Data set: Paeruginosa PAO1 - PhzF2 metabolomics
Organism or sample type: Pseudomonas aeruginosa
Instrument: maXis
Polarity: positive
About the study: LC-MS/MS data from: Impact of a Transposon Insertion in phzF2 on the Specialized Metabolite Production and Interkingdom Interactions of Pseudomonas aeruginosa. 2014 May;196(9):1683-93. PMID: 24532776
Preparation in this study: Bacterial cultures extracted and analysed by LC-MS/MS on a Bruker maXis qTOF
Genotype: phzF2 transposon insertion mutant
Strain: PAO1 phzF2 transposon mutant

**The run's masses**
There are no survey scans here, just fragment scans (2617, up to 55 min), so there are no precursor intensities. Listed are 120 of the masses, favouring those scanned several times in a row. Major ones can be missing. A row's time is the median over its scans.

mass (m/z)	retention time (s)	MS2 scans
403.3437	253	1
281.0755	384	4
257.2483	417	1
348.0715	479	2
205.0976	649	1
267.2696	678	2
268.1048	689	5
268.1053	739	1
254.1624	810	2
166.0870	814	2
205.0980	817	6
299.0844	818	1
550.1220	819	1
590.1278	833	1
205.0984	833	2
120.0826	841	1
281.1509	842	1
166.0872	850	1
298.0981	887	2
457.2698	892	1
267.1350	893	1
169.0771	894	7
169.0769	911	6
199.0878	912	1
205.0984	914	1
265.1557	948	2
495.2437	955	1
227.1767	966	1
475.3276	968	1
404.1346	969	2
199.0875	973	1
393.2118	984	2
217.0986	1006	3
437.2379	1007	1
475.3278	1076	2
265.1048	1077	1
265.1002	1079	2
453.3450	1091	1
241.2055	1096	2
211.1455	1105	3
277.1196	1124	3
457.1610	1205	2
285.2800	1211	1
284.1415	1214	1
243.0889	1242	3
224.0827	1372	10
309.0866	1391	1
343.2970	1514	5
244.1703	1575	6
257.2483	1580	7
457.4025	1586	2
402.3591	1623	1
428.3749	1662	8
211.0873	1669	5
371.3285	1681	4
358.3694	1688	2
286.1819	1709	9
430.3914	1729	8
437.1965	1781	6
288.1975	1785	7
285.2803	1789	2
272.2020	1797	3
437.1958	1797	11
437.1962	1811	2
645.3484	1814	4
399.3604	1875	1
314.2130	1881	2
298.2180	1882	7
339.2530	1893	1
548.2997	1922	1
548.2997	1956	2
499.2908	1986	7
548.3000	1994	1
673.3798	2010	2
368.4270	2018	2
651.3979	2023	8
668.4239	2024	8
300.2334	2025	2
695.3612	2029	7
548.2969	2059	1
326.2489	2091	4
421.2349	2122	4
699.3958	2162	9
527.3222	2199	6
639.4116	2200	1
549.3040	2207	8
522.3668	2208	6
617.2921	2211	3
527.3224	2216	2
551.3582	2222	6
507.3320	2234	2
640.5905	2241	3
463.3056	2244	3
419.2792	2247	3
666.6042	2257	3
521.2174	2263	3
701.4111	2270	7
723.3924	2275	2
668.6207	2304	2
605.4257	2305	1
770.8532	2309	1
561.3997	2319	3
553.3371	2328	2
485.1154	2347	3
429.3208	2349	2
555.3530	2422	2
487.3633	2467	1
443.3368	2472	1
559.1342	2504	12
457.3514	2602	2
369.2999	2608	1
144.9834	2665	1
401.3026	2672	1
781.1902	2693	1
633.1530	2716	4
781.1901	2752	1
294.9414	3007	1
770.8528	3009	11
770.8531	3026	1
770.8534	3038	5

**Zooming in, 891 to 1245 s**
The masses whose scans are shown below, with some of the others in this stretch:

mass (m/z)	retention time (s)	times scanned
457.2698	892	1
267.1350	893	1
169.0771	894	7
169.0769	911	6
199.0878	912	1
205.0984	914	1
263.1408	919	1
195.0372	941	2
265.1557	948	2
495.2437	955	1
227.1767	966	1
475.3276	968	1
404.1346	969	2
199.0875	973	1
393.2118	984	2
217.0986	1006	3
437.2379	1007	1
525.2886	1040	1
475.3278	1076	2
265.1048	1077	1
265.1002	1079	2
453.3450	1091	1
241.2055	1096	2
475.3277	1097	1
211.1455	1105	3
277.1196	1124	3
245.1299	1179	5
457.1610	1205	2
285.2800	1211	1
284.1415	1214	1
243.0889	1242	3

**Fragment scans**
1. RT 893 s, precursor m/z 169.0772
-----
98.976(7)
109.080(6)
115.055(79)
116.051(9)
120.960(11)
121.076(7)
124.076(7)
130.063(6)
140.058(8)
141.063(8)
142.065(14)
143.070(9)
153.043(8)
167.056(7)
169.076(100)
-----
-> Ion C11H9N2+, likely [M+H]+ of C11H8N2; structure open.
Assigned peaks:
169.076: C11H9N2+ (precursor)
142.065: C10H8N+ (loss of HCN)
116.051: C8H6N+ (loss of C3H3N)
115.055: C9H7+ (loss of C2H2N2)
Structure candidates for C11H8N2 [M+H]+, most likely first:
0.27 Norharman, c1ccc2c(c1)[nH]c1cnccc12
0.08 Carboline, c1ccc2c(c1)[nH]c1ncccc12
0.03 5-Carboline, c1ccc2c(c1)[nH]c1ccncc12
0.62 none of these

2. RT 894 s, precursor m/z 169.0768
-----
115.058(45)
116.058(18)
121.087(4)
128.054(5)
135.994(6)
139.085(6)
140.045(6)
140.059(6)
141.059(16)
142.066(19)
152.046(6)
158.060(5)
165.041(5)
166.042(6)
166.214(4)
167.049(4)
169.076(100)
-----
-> Ion formula C11H9N2+; adduct and structure open. A better scan would help confirm this.

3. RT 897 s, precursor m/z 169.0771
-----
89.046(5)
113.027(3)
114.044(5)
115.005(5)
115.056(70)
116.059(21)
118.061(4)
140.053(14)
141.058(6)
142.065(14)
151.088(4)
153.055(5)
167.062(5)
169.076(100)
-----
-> Ion C11H9N2+, likely [M+H]+ of C11H8N2; structure open. A better scan would help confirm this.
Assigned peaks:
169.076: C11H9N2+ (precursor)
142.065: C10H8N+ (loss of HCN)
115.056: C9H7+ (loss of C2H2N2)
Structure candidates for C11H8N2 [M+H]+, most likely first:
0.12 Carboline, c1ccc2c(c1)[nH]c1ncccc12
0.08 6H-perimidine, C1=Cc2ncnc3cccc(c23)C1
0.06 6H-pyrrolo[2,3-f]quinoline, c1c[nH]c2ccc3ccnc3c2c1
0.74 none of these

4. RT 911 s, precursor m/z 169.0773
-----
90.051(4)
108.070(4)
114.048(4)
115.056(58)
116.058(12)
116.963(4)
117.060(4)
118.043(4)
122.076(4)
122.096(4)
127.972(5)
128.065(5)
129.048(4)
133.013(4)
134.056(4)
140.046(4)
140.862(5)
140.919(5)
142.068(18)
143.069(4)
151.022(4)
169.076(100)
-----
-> Ion C11H9N2+, likely [M+H]+ of C11H8N2; structure open.

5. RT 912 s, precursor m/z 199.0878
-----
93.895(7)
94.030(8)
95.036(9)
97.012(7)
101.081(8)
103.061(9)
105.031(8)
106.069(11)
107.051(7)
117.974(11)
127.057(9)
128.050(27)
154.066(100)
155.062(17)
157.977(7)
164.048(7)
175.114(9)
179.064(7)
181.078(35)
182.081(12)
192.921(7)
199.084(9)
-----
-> Ion C12H11N2O+, likely [M+H]+ of C12H10N2O; structure open.
Assigned peaks:
199.084: C12H11N2O+ (precursor)
155.062: C10H7N2+ (loss of C2H4O)
154.066: C11H8N+ (loss of CH3NO)
128.050: C9H6N+ (loss of C3H5NO)
107.051: C7H7O+ (loss of C5H4N2)
94.030: C5H4NO+
Structure candidates for C12H10N2O [M+H]+, most likely first:
0.10 2-hydroxy-1-methylpyrido[3,4-b]indole, Cc1c2nc3ccccc3c-2ccn1O
0.03 1-methyl-2,5-dihydropyrido[4,3-b]indol-3-one, Cc1[nH]c(=O)cc2[nH]c3ccccc3c12
0.87 none of these

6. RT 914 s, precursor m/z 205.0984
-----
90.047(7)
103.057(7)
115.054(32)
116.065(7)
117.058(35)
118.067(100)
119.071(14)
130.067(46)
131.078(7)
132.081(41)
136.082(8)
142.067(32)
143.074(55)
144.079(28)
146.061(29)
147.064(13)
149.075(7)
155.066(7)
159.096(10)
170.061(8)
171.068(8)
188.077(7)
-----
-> Ion C11H13N2O2+, likely [M+H]+ of C11H12N2O2; structure open.
Assigned peaks:
170.061: C11H8NO+ (loss of H2O + NH3)
146.061: C9H8NO+ (loss of C2H5NO)
132.081: C9H10N+ (loss of C2H3NO2)
130.067: C9H8N+ (loss of C2H5NO2)
118.067: C8H8N+ (loss of C3H5NO2)
115.054: C9H7+ (loss of C2H6N2O2)

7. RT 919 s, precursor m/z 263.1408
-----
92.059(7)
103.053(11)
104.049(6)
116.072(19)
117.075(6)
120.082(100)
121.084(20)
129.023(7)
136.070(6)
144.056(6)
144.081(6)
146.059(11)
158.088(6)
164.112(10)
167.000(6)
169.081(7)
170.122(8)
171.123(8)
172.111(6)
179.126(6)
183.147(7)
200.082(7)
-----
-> Ion C14H19N2O3+, likely [M+H]+ of C14H18N2O3; structure open.
Assigned peaks:
172.111: C12H14N+ (loss of C2H5NO3)
146.059: C9H8NO+
144.081: C10H10N+
120.082: C8H10N+
116.072: C5H10NO2+
104.049: C7H6N+
103.053: C8H7+

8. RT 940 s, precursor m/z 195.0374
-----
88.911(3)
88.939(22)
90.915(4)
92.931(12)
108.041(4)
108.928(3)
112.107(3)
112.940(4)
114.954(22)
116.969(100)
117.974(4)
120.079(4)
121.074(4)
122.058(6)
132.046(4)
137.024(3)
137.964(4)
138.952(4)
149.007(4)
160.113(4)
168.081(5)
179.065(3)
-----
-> Reads as inorganic or metal-containing ion.

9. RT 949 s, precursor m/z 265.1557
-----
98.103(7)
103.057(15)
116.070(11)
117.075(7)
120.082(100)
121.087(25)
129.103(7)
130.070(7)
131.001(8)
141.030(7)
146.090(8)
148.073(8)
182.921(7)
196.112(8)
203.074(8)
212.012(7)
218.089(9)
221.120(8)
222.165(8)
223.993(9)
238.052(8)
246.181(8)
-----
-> Ion formula probably C14H21N2O3+.
Assigned peaks:
141.030: C5H5N2O3+
129.103: C6H13N2O+
120.082: C8H10N+
116.070: C5H10NO2+
Structure candidates for C14H20N2O3 [M+H]+, most likely first:
0.14 2-(butylcarbamoylamino)-3-phenylpropanoic acid, CCCCNC(=O)NC(Cc1ccccc1)C(=O)O
0.04 Phenamide, CC(C)(N)CC(=O)NC(Cc1ccccc1)C(=O)O
0.82 none of these

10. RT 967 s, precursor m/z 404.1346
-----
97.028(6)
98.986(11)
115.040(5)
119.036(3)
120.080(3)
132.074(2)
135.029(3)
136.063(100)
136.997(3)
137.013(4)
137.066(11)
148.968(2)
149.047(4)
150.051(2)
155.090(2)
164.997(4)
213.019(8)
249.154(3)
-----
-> Tentatively B-Factor, CCCCOP(=O)(O)OC1C(CO)OC(n2cnc3c(N)ncnc32)C1O or a related isomer (C14H22N5O7P, [M+H]+).
Assigned peaks:
115.040: C5H7O3+
97.028: C5H5O2+
Structure candidates for C14H22N5O7P [M+H]+, most likely first:
0.25 B-Factor, CCCCOP(=O)(O)OC1C(CO)OC(n2cnc3c(N)ncnc32)C1O
0.75 none of these

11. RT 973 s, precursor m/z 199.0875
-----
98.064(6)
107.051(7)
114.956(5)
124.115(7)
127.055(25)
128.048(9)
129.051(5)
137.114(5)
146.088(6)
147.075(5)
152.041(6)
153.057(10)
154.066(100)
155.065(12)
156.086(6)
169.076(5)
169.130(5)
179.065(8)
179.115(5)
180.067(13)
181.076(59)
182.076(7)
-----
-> Ion C12H11N2O+, likely [M+H]+ of C12H10N2O; structure open.
Assigned peaks:
181.076: C12H9N2+ (loss of H2O)
169.076: C11H9N2+ (loss of CH2O)
154.066: C11H8N+ (loss of CH3NO)
127.055: C10H7+ (loss of C2H4N2O)

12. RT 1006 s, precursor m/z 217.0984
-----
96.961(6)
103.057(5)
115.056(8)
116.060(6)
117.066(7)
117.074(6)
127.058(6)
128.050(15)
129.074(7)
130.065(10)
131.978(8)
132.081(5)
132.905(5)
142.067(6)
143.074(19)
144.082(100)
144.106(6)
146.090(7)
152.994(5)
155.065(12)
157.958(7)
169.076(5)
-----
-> Ion C12H13N2O2+, likely [M+H]+ of C12H12N2O2; structure open.
Assigned peaks:
169.076: C11H9N2+ (loss of CH4O2)
144.082: C10H10N+ (loss of C2H3NO2)
142.067: C10H8N+ (loss of C2H5NO2)
132.081: C9H10N+ (loss of C3H3NO2)
130.065: C9H8N+ (loss of C3H5NO2)
128.050: C9H6N+ (loss of C3H7NO2)
117.066: C4H9N2O2+
115.056: C9H7+

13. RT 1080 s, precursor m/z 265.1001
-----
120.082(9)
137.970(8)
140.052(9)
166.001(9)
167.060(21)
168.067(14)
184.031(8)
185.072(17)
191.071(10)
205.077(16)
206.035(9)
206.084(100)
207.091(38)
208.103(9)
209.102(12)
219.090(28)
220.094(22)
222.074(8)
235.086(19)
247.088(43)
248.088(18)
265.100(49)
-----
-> [M+H]+ of C16H12N2O2; best candidate, uncertain: Perlolyrine, OCc1ccc(-c2nccc3c2[nH]c2ccccc23)o1.
Assigned peaks:
265.100: C16H13N2O2+ (precursor)
247.088: C16H11N2O+ (loss of H2O)
235.086: C15H11N2O+ (loss of CH2O)
219.090: C15H11N2+ (loss of CH2O2)
207.091: C14H11N2+ (loss of C2H2O2)
205.077: C14H9N2+ (loss of C2H4O2)
185.072: C11H9N2O+ (loss of C5H4O)
167.060: C11H7N2+ (loss of C5H6O2)
Structure candidates for C16H12N2O2 [M+H]+, most likely first:
0.68 Perlolyrine, OCc1ccc(-c2nccc3c2[nH]c2ccccc23)o1
0.32 none of these

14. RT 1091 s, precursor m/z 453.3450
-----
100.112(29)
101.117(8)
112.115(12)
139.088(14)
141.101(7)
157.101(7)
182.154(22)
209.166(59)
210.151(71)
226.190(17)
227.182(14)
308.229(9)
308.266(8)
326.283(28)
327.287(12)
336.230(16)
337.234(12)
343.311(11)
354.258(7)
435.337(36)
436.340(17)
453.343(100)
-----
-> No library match. Formula candidates: C24H45N4O4+, score 0.27.

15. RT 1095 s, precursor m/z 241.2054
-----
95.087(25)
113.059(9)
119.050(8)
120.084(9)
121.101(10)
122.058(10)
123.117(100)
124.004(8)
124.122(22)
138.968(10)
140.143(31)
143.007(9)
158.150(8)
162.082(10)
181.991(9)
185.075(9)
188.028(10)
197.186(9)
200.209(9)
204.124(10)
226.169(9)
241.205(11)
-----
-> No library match. No confident formula.

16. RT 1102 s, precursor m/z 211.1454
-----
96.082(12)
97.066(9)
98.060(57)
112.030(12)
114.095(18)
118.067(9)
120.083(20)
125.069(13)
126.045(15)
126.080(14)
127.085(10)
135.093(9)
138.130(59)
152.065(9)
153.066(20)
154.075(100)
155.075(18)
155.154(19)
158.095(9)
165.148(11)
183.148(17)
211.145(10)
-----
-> Tentatively Cyclo(proline-leucine), CC(C)CC1NC(=O)C2CCCN2C1=O or a related isomer (C11H18N2O2, [M+H]+).
Assigned peaks:
211.145: C11H19N2O2+ (precursor)
183.148: C10H19N2O+ (loss of CO)
155.154: C9H19N2+ (loss of C2O2)
153.066: C7H9N2O2+ (loss of C4H10)
135.093: C8H11N2+ (loss of C3H8O2)
98.060: C5H8NO+
97.066: C6H9O+
96.082: C6H10N+

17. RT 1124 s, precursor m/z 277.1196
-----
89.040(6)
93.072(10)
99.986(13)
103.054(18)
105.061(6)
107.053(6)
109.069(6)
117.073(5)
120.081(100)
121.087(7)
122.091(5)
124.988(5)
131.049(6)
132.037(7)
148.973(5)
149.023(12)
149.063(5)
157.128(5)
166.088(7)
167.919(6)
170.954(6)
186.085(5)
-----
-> Ion C14H17N2O4+, likely [M+H]+ of C14H16N2O4; structure open. Class: Carboxylic acids and derivatives.
Assigned peaks:
149.023: C8H5O3+
131.049: C9H7O+
120.081: C8H10N+
103.054: C8H7+
89.040: C7H5+

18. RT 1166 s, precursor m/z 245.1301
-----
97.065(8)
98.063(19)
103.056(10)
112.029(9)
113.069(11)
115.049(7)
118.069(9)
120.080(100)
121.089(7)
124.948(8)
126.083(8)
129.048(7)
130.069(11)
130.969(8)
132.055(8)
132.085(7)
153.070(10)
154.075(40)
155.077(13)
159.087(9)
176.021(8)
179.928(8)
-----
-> Ion C14H17N2O2+, likely [M+H]+ of C14H16N2O2; structure open.
Assigned peaks:
153.070: C12H9+ (loss of C2H8N2O2)
120.080: C8H10N+
115.049: C4H7N2O2+
97.065: C6H9O+
Structure candidates for C14H16N2O2 [M+H]+, most likely first:
0.25 cyclo(L-Phe-D-Pro), O=C1NC(Cc2ccccc2)C(=O)N2CCCC12
0.75 none of these

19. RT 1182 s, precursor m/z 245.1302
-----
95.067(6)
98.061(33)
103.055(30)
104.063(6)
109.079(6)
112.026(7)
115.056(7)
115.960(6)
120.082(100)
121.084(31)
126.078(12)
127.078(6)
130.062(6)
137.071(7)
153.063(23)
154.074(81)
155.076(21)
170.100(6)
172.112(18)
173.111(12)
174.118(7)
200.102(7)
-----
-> Ion formula C14H17N2O2+; adduct and structure open. Class: Carboxylic acids and derivatives.
Assigned peaks:
172.112: C12H14N+ (loss of C2H3NO2)
137.071: C7H9N2O+
120.082: C8H10N+
115.056: C9H7+
103.055: C8H7+
98.061: C5H8NO+

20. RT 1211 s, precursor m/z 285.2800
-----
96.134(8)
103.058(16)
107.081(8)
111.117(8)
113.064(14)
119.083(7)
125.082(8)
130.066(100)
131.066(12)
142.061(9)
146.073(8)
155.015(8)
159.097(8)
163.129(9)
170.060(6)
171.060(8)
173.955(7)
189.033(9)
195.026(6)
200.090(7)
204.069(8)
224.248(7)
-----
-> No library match. No confident formula.

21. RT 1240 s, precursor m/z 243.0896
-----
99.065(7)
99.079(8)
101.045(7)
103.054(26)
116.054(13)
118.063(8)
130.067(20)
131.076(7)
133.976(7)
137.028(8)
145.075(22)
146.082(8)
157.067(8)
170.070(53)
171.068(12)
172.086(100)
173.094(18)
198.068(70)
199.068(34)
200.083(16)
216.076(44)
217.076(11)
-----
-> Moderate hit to lumichrome, Cc1cc2nc3[nH]c(=O)[nH]c(=O)c3nc2cc1C; C12H10N4O2 as [M+H]+. The formula is firmer than the structure.
Assigned peaks:
216.076: C11H10N3O2+ (loss of HCN)
200.083: C11H10N3O+ (loss of HNCO)
198.068: C11H8N3O+ (loss of CH3NO)
172.086: C10H10N3+ (loss of C2HNO2)
170.070: C10H8N3+ (loss of C2H3NO2)
145.075: C9H9N2+ (loss of C3H2N2O2)
103.054: C8H7+

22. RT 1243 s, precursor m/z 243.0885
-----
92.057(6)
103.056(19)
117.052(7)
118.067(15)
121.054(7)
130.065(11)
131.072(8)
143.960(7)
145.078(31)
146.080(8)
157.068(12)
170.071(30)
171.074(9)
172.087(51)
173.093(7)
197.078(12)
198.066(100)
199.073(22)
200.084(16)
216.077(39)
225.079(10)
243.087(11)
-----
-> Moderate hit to lumichrome, Cc1cc2nc3[nH]c(=O)[nH]c(=O)c3nc2cc1C; C12H10N4O2 as [M+H]+. The formula is firmer than the structure.
Assigned peaks:
243.087: C12H11N4O2+ (precursor)
216.077: C11H10N3O2+ (loss of HCN)
200.084: C11H10N3O+ (loss of HNCO)
198.066: C11H8N3O+ (loss of CH3NO)
172.087: C10H10N3+ (loss of C2HNO2)
170.071: C10H8N3+ (loss of C2H3NO2)
130.065: C9H8N+
103.056: C8H7+

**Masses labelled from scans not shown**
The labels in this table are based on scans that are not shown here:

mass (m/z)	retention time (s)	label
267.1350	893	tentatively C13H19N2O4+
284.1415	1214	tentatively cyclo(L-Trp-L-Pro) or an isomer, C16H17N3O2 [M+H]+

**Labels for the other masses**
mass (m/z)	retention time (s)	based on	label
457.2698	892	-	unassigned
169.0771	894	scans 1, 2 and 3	probably C11H8N2 [M+H]+
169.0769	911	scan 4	probably C11H8N2 [M+H]+
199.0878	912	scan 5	probably C12H10N2O [M+H]+
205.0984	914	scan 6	probably C11H12N2O2 [M+H]+
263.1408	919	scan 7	probably C14H18N2O3 [M+H]+
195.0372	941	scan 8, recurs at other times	probably an inorganic or metal-containing ion (perhaps background, or a peak's tail)
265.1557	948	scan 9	tentatively C14H21N2O3+
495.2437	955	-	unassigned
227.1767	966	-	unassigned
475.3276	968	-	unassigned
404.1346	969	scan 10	tentatively B-Factor or an isomer, C14H22N5O7P [M+H]+
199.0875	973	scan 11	probably C12H10N2O [M+H]+
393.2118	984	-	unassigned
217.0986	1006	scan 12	probably C12H12N2O2 [M+H]+
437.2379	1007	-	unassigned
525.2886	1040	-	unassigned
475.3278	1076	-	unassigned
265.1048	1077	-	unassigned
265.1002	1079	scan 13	tentatively Perlolyrine, C16H12N2O2 [M+H]+
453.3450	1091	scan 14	unassigned
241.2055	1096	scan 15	unassigned
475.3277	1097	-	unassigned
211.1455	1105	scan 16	tentatively Cyclo(proline-leucine) or an isomer, C11H18N2O2 [M+H]+
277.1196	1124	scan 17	probably C14H16N2O4 [M+H]+
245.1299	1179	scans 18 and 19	probably C14H16N2O2 [M+H]+
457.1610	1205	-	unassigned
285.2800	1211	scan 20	unassigned
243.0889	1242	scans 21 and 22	tentatively lumichrome or an isomer, C12H10N4O2 [M+H]+